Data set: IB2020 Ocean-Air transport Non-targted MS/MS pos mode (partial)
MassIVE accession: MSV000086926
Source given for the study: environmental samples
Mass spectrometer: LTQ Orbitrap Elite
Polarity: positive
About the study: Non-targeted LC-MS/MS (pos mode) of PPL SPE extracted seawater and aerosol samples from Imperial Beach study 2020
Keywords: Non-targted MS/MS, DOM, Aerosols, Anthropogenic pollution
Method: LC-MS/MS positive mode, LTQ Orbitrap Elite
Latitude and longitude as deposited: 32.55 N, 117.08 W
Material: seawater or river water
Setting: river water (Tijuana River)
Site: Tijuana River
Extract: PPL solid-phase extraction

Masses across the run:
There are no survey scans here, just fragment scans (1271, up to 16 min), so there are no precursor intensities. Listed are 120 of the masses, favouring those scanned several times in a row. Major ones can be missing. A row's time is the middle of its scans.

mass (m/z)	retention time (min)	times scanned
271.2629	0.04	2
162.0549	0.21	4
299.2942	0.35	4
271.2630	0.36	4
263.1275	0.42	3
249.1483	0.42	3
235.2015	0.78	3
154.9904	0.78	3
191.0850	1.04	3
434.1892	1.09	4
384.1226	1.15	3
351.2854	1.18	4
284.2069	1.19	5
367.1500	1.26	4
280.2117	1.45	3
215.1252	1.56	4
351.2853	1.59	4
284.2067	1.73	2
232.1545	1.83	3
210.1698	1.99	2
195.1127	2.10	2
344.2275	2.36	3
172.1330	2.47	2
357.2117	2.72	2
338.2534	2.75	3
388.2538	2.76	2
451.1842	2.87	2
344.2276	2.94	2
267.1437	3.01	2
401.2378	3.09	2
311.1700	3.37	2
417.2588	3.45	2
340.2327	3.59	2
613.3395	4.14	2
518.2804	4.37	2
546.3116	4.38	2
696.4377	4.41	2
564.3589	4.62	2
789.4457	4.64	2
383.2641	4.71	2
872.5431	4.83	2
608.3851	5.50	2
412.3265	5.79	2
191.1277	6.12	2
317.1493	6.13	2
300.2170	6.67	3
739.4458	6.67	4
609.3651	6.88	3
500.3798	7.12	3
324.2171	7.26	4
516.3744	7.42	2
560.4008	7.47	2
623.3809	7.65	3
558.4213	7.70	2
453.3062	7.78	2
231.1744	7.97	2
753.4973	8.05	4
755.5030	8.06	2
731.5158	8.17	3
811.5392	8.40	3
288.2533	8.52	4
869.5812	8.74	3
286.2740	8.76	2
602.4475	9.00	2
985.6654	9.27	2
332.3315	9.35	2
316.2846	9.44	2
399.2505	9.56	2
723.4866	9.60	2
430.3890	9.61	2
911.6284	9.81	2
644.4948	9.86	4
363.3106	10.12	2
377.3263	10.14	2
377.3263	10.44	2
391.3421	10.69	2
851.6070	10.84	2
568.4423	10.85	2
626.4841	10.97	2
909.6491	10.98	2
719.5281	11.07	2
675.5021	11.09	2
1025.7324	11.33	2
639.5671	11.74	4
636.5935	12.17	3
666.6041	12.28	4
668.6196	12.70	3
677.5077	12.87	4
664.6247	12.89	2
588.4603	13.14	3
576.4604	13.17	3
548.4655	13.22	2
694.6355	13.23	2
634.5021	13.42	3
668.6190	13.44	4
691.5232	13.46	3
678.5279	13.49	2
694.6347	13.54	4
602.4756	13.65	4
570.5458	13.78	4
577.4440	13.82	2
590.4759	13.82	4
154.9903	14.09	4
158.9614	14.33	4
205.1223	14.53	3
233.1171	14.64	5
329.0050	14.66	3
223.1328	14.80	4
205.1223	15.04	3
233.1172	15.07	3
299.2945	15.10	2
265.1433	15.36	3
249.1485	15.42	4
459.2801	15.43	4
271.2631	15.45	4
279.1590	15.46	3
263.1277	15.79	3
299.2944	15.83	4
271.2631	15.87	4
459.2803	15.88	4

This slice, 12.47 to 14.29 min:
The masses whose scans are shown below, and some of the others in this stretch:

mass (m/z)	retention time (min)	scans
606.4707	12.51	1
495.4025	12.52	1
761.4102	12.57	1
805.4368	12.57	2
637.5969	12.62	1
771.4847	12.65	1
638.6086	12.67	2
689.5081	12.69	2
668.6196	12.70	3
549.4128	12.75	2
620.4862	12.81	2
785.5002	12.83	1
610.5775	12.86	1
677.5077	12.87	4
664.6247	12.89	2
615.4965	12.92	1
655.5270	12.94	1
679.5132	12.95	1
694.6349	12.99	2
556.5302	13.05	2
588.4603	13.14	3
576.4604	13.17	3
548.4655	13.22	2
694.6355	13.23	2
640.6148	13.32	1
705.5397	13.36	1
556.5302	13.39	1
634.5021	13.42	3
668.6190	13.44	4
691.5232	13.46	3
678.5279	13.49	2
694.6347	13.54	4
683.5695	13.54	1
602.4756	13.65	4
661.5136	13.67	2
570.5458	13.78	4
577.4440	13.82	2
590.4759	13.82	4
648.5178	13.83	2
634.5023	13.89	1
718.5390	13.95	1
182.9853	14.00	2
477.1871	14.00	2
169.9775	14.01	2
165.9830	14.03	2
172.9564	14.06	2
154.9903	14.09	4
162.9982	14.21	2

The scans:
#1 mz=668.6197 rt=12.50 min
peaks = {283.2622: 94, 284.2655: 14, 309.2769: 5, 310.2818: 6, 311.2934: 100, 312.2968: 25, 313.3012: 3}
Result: Tentative composition C41H82NO5+.
Peak assignments: 283.2622 C18H35O2+; 309.2769 C20H37O2+; 311.2934 C20H39O2+

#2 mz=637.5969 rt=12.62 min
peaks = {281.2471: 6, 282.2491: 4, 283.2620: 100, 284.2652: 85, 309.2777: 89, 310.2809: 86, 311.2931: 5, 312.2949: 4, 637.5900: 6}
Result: Tentative composition C40H78NO4+. The selected precursor is its M+1 isotope peak. Confidence 0.56.

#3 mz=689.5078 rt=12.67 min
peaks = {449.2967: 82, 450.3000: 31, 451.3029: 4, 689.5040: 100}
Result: Ion C38H70N2NaO7+, likely [M+Na]+ of C38H70N2O7; structure open. Confidence 0.97.
Peak assignments: 449.2967 C23H42N2NaO5+; 689.5040 precursor

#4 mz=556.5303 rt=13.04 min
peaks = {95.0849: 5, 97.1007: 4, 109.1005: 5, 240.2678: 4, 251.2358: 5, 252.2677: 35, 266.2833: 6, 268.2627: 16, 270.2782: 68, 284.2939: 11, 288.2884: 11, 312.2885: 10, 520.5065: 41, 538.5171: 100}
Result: Ion C34H70NO4+, likely [M+H]+ of C34H69NO4; structure open. Confidence 0.97. Class: Sphingolipids.
Peak assignments: 95.0849 C7H11+; 97.1007 C7H13+; 109.1005 C8H13+; 240.2678 C16H34N+; 251.2358 C17H31O+; 252.2677 C17H34N+; 266.2833 C18H36N+; 268.2627 C17H34NO+; 270.2782 C17H36NO+; 284.2939 C18H38NO+; 288.2884 C17H38NO2+; 312.2885 C19H38NO2+; 520.5065 C34H66NO2+; 538.5171 C34H68NO3+

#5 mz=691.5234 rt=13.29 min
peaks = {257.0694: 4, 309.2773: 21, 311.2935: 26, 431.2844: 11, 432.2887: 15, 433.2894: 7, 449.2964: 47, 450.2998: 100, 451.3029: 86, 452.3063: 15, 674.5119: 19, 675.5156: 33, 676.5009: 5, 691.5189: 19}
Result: Ion C38H72N2NaO7+, likely [M+Na]+ of C38H72N2O7; structure open. This scan alone may not settle the call. Confidence 0.86.
Chance of each structure for C38H72N2O7 [M+Na]+: 0.08 CC(C)CCCCCCCCCCCC(=O)OC(CCCCCCCCCCCC(C)C)CC(=O)NCCC(=O)NC(CO)C(=O)O; 0.08 COC(=O)C(CO)NC(=O)CNC(=O)CC(CCCCCCCCCCCC(C)C)OC(=O)CCCCCCCCCCCC(C)C (in silico); 0.03 CC(C)CCCCCCCCCCCC(=O)OC(CCCCCCCCCCCC(C)C)CC(=O)NCC(=O)NC(C(=O)O)C(C)O; 0.81 other
Peak assignments: 309.2773 C20H37O2+; 311.2935 C20H39O2+; 431.2844 C23H40N2NaO4+; 449.2964 C23H42N2NaO5+; 451.3029 C26H43O6+; 691.5189 precursor

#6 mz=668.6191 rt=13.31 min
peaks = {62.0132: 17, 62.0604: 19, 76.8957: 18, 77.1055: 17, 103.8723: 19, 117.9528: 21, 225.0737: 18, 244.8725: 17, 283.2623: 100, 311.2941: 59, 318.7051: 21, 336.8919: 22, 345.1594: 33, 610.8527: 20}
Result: Ion formula C41H82NO5+; adduct and structure open.

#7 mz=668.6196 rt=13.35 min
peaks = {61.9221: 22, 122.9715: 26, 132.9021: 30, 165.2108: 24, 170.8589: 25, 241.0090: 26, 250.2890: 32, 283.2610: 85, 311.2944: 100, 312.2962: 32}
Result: Tentative composition C41H82NO5+.

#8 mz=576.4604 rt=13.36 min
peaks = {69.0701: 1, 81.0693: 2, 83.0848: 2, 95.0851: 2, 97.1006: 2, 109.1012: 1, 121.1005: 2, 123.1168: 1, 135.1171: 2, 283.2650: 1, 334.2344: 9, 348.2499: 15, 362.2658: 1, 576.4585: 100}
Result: Ion C33H63NNaO5+, likely [M+Na]+ of C33H63NO5; structure open. Confidence 0.92. Class: Carboxylic acids and derivatives. This scan alone may not settle the call.
Chance of each structure for C33H63NO5 [M+Na]+: 0.26 Topostin B-553, CCCCCCCCCCCCCC(CC(=O)NCC(=O)O)OC(=O)CCCCCCCCCCCC(C)C; 0.24 NAGly 15:0/16:0, CCCCCCCCCCCCCCC(=O)OC(CCCCCCCC)CCCCCCC(=O)NCC(=O)O; 0.07 CC(C)CCCCCCCCCCCC(=O)OC(CCCCCCCCCCC(C)C)CC(=O)NCC(=O)O; 0.05 CC(C)CCCCCCCCCCCC(CC(=O)NCC(=O)O)OC(=O)CCCCCCCCCCC(C)C; 0.38 other
Peak assignments: 69.0701 C5H9+; 81.0693 C6H9+; 83.0848 C6H11+; 95.0851 C7H11+; 97.1006 C7H13+; 109.1012 C8H13+; 121.1005 C9H13+; 123.1168 C9H15+; 334.2344 C18H33NNaO3+; 348.2499 C19H35NNaO3+; 576.4585 precursor

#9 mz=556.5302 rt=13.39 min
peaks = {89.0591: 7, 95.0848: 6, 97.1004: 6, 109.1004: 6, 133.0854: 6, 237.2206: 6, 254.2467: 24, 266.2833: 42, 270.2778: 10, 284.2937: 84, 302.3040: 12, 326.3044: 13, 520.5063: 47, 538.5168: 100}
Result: Lipid Cer 34:0;O3 (C34H69NO4, [M+H]+); chains and positions are not fixed. Confidence 0.90.
Peak assignments: 95.0848 C7H11+; 97.1004 C7H13+; 109.1004 C8H13+; 237.2206 C16H29O+; 254.2467 C16H32NO+; 266.2833 C18H36N+; 270.2778 C17H36NO+; 284.2937 C18H38NO+; 302.3040 C18H40NO2+; 326.3044 C20H40NO2+; 520.5063 C34H66NO2+; 538.5168 C34H68NO3+

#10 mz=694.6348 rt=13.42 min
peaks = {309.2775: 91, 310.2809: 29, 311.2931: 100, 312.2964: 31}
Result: Tentative composition C43H84NO5+. Confidence 0.59.
Chance of each structure for C43H84NO5 [M]+: 0.48 CCCCCCCCC=CCCCCCCCC(=O)OCC[N+](C)(CCO)CCOC(=O)CCCCCCCCCCCCCCCCC; 0.52 other
Peak assignments: 309.2775 C20H37O2+; 311.2931 C20H39O2+

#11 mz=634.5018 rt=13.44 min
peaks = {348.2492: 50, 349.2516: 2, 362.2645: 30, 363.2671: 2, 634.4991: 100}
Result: Candidate ion formulas, none certain: C36H69NNaO6+ 0.09. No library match.

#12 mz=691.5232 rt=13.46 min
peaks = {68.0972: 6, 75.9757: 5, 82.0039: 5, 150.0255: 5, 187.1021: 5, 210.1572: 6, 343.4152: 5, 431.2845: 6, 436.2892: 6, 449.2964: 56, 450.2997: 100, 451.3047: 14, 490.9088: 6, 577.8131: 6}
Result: Ion formula C38H72N2NaO7+; adduct and structure open. Another ion of the same compound would help confirm this.

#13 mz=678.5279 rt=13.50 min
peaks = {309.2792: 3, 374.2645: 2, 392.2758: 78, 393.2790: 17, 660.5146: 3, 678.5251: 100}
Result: Ion C38H73NNaO7+, likely [M+Na]+ of C38H73NO7; structure open. Confidence 0.77.
Peak assignments: 392.2758 C21H39NNaO4+; 678.5251 precursor

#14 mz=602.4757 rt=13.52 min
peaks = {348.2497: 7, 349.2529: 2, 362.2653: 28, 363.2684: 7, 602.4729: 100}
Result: Ion C35H65NNaO5+, likely [M+Na]+ of C35H65NO5; structure open. Confidence 0.99. Class: Carboxylic acids and derivatives.
Chance of each structure for C35H65NO5 [M+Na]+: 0.13 COC(=O)CNC(=O)CC(CCCCCCCCCCCC(C)C)OC(=O)CCC=CCCCCCCCC(C)C; 0.12 2-[9-[(Z)-pentadec-9-enoyl]oxyoctadecanoylamino]acetic acid, CCCCCC=CCCCCCCCC(=O)OC(CCCCCCCCC)CCCCCCCC(=O)NCC(=O)O; 0.07 CC(C)CCCCCCCC=CCCC(=O)OC(CCCCCCCCCCCCC(C)C)CC(=O)NCC(=O)O (in silico); 0.68 other
Peak assignments: 348.2497 C19H35NNaO3+; 362.2653 C20H37NNaO3+; 602.4729 precursor

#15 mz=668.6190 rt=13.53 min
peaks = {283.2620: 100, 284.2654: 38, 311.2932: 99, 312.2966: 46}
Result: Tentative composition C41H82NO5+.
Peak assignments: 283.2620 C18H35O2+; 311.2932 C20H39O2+

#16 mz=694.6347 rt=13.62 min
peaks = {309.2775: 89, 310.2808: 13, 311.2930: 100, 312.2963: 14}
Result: Tentative composition C43H84NO5+. Confidence 0.59.
Chance of each structure for C43H84NO5 [M]+: 0.48 CCCCCCCCC=CCCCCCCCC(=O)OCC[N+](C)(CCO)CCOC(=O)CCCCCCCCCCCCCCCCC; 0.52 other
Peak assignments: 309.2775 C20H37O2+; 311.2930 C20H39O2+

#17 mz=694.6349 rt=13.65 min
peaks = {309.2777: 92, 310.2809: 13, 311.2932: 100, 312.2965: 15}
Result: Tentative composition C43H84NO5+.
Peak assignments: 309.2777 C20H37O2+; 311.2932 C20H39O2+

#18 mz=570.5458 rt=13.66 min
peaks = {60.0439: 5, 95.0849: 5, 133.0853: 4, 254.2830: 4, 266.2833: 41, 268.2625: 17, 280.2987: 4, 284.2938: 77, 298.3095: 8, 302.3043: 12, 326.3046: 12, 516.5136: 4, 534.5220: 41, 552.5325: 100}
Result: Ion C35H72NO4+, likely [M+H]+ of C35H71NO4; structure open. Confidence 0.99. Class: Sphingolipids.
Peak assignments: 60.0439 C2H6NO+; 95.0849 C7H11+; 254.2830 C17H36N+; 266.2833 C18H36N+; 268.2625 C17H34NO+; 280.2987 C19H38N+; 284.2938 C18H38NO+; 298.3095 C19H40NO+; 302.3043 C18H40NO2+; 326.3046 C20H40NO2+; 534.5220 C35H68NO2+; 552.5325 C35H70NO3+

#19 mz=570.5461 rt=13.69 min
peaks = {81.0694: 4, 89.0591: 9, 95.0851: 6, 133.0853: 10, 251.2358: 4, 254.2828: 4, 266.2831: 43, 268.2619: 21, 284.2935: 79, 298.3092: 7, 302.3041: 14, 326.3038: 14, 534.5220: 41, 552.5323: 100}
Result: Ion C35H72NO4+, likely [M+H]+ of C35H71NO4; structure open. Confidence 0.99. Class: Sphingolipids.
Peak assignments: 81.0694 C6H9+; 95.0851 C7H11+; 251.2358 C17H31O+; 254.2828 C17H36N+; 266.2831 C18H36N+; 268.2619 C17H34NO+; 284.2935 C18H38NO+; 298.3092 C19H40NO+; 302.3041 C18H40NO2+; 326.3038 C20H40NO2+; 534.5220 C35H68NO2+; 552.5323 C35H70NO3+

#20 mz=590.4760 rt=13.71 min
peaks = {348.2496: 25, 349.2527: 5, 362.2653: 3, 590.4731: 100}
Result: Ion C34H65NNaO5+, likely [M+Na]+ of C34H65NO5; structure open. Confidence 0.99. Class: Carboxylic acids and derivatives.
Peak assignments: 348.2496 C19H35NNaO3+; 362.2653 C20H37NNaO3+; 590.4731 precursor

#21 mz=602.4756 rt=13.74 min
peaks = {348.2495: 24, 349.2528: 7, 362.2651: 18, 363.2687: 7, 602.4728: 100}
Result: Ion C35H65NNaO5+, likely [M+Na]+ of C35H65NO5; structure open. Confidence 0.99. Class: Carboxylic acids and derivatives.
Chance of each structure for C35H65NO5 [M+Na]+: 0.18 2-[9-[(Z)-hexadec-9-enoyl]oxyheptadecanoylamino]acetic acid, CCCCCCC=CCCCCCCCC(=O)OC(CCCCCCCC)CCCCCCCC(=O)NCC(=O)O; 0.07 COC(=O)CNC(=O)CC(CCCCCCCCCCCC(C)C)OC(=O)CCC=CCCCCCCCC(C)C; 0.04 CC(C)CCCCCCCCC=CCCC(=O)OC(CCCCCCCCCCCC(C)C)CC(=O)NCC(=O)O (in silico); 0.71 other
Peak assignments: 348.2495 C19H35NNaO3+; 362.2651 C20H37NNaO3+; 602.4728 precursor

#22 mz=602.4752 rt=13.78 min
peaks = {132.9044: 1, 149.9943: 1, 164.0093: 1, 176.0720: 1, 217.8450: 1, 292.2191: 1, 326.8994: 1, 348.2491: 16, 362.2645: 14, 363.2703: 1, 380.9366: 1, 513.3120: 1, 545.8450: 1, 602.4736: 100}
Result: Tentative composition C35H65NNaO5+. Confidence 0.55.
Chance of each structure for C35H65NO5 [M+Na]+: 0.15 COC(=O)CNC(=O)CC(CCCCCCCCCCCC(C)C)OC(=O)CCC=CCCCCCCCC(C)C; 0.85 other
Peak assignments: 348.2491 C19H35NNaO3+; 362.2645 C20H37NNaO3+; 602.4736 precursor

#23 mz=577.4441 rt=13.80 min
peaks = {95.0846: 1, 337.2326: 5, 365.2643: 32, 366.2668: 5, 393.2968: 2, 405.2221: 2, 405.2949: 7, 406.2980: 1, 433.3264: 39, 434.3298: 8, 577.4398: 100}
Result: Ion C33H62NaO6+, likely [M+Na]+ of C33H62O6; structure open. Confidence 0.75.
Peak assignments: 337.2326 C18H34NaO4+; 365.2643 C20H38NaO4+; 393.2968 C24H41O4+; 405.2949 C23H42NaO4+; 433.3264 C25H46NaO4+; 577.4398 precursor

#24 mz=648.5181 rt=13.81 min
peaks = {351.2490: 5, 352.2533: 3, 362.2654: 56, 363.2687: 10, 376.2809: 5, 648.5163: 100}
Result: Ion C37H71NNaO6+, likely [M+Na]+ of C37H71NO6; structure open. Confidence 0.78. Class: Carboxylic acids and derivatives. Another ion of the same compound would help confirm this.
Peak assignments: 351.2490 C19H36NaO4+; 362.2654 C20H37NNaO3+; 376.2809 C21H39NNaO3+; 648.5163 precursor

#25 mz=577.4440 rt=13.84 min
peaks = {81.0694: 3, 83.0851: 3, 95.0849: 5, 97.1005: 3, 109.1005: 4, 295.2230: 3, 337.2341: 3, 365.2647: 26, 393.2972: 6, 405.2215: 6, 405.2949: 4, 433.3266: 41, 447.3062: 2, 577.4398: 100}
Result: Ion C33H62NaO6+, likely [M+Na]+ of C33H62O6; structure open. Confidence 0.93. Class: Glycerolipids.
Peak assignments: 81.0694 C6H9+; 83.0851 C6H11+; 95.0849 C7H11+; 97.1005 C7H13+; 109.1005 C8H13+; 295.2230 C16H32NaO3+; 337.2341 C18H34NaO4+; 365.2647 C20H38NaO4+; 393.2972 C24H41O4+; 405.2949 C23H42NaO4+; 433.3266 C25H46NaO4+; 447.3062 C25H44NaO5+; 577.4398 precursor

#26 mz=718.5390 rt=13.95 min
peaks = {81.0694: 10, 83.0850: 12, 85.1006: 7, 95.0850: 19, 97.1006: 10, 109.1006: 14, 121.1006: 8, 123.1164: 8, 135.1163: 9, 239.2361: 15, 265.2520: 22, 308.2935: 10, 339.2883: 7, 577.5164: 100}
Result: Level 3: PE 34:1 | C39H76NO8P | [M+H]+. Sum composition; the individual chains are not resolved.
Peak assignments: 81.0694 C6H9+; 83.0850 C6H11+; 85.1006 C6H13+; 95.0850 C7H11+; 97.1006 C7H13+; 109.1006 C8H13+; 121.1006 C9H13+; 123.1164 C9H15+; 135.1163 C10H15+; 239.2361 C16H31O+; 265.2520 C18H33O+; 308.2935 C20H38NO+; 339.2883 C21H39O3+; 577.5164 C37H69O4+

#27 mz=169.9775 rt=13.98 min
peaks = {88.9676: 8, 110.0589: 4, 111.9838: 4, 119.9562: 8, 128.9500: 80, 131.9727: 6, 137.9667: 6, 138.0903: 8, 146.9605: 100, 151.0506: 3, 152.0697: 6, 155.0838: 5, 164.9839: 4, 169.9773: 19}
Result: Likely inorganic or metal-containing ion. This scan alone may not settle the call. Confidence 0.78.

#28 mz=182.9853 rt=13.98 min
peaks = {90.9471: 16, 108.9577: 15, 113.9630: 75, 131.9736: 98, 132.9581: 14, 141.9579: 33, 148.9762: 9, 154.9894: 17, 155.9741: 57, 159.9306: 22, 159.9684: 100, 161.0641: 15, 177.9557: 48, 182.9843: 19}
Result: Likely inorganic or metal-containing ion. Confidence 0.80.

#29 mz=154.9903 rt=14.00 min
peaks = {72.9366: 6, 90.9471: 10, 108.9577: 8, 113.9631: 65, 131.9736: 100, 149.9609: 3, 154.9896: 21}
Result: Likely inorganic or metal-containing ion. Confidence 0.80.

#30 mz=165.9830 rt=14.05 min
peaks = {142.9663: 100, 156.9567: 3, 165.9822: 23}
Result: Likely inorganic or metal-containing ion. Confidence 0.80.

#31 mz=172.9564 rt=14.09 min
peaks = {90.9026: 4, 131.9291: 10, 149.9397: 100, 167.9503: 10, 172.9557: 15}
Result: Likely inorganic or metal-containing ion. Confidence 0.80.

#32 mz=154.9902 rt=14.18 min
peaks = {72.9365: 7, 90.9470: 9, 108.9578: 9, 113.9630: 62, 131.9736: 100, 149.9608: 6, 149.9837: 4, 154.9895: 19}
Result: Likely inorganic or metal-containing ion. Confidence 0.80.

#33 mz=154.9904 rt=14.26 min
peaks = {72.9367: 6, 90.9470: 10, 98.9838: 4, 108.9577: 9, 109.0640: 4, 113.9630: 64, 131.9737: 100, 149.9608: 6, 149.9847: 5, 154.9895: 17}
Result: Likely inorganic or metal-containing ion. Confidence 0.80.

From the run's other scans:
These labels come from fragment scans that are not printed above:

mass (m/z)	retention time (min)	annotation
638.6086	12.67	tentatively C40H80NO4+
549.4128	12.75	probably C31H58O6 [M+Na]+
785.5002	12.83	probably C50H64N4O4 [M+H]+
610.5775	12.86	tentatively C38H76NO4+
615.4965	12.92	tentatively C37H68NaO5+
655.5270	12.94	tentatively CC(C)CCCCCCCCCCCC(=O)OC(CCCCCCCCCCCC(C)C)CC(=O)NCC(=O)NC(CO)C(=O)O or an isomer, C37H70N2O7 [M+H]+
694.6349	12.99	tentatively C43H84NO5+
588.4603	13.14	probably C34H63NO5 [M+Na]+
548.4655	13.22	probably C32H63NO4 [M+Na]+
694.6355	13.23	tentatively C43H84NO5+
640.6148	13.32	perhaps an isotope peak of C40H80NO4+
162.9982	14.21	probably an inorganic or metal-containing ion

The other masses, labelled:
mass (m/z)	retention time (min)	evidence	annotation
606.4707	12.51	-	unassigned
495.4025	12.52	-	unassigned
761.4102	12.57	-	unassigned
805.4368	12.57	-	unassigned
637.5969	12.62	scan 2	perhaps an isotope peak of C40H78NO4+
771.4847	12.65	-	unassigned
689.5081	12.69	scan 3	probably C38H70N2O7 [M+Na]+
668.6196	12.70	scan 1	tentatively C41H82NO5+
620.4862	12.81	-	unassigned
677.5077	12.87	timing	probably [M+Na]+ of the molecule that gives 655.5270 (C37H70N2O7)
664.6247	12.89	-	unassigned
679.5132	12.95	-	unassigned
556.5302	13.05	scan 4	probably C34H69NO4 [M+H]+
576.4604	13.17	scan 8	probably C33H63NO5 [M+Na]+
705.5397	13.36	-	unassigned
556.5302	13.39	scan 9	Cer 34:0;O3, C34H69NO4 [M+H]+
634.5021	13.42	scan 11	unassigned
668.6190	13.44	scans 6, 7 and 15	probably C41H82NO5+
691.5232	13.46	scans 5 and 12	probably C38H72N2O7 [M+Na]+
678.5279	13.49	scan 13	probably C38H73NO7 [M+Na]+
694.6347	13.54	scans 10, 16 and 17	tentatively C43H84NO5+
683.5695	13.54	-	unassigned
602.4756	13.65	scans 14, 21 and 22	probably C35H65NO5 [M+Na]+
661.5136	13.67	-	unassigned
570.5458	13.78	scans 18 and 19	probably C35H71NO4 [M+H]+
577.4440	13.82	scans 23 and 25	probably C33H62O6 [M+Na]+
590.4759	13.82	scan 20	probably C34H65NO5 [M+Na]+
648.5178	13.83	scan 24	probably C37H71NO6 [M+Na]+
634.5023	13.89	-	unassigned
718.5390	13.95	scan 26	PE 34:1, C39H76NO8P [M+H]+
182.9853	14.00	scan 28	probably an inorganic or metal-containing ion
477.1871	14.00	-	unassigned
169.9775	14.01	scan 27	probably an inorganic or metal-containing ion
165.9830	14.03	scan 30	probably an inorganic or metal-containing ion
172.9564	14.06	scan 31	probably an inorganic or metal-containing ion
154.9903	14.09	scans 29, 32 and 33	probably an inorganic or metal-containing ion

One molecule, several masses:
- At 12.94 min, 2 masses probably come from one molecule, tentatively CC(C)CCCCCCCCCCCC(=O)OC(CCCCCCCCCCCC(C)C)CC(=O)NCC(=O)NC(CO)C(=O)O or an isomer (C37H70N2O7): 655.5270 [M+H]+ and 677.5077 [M+Na]+.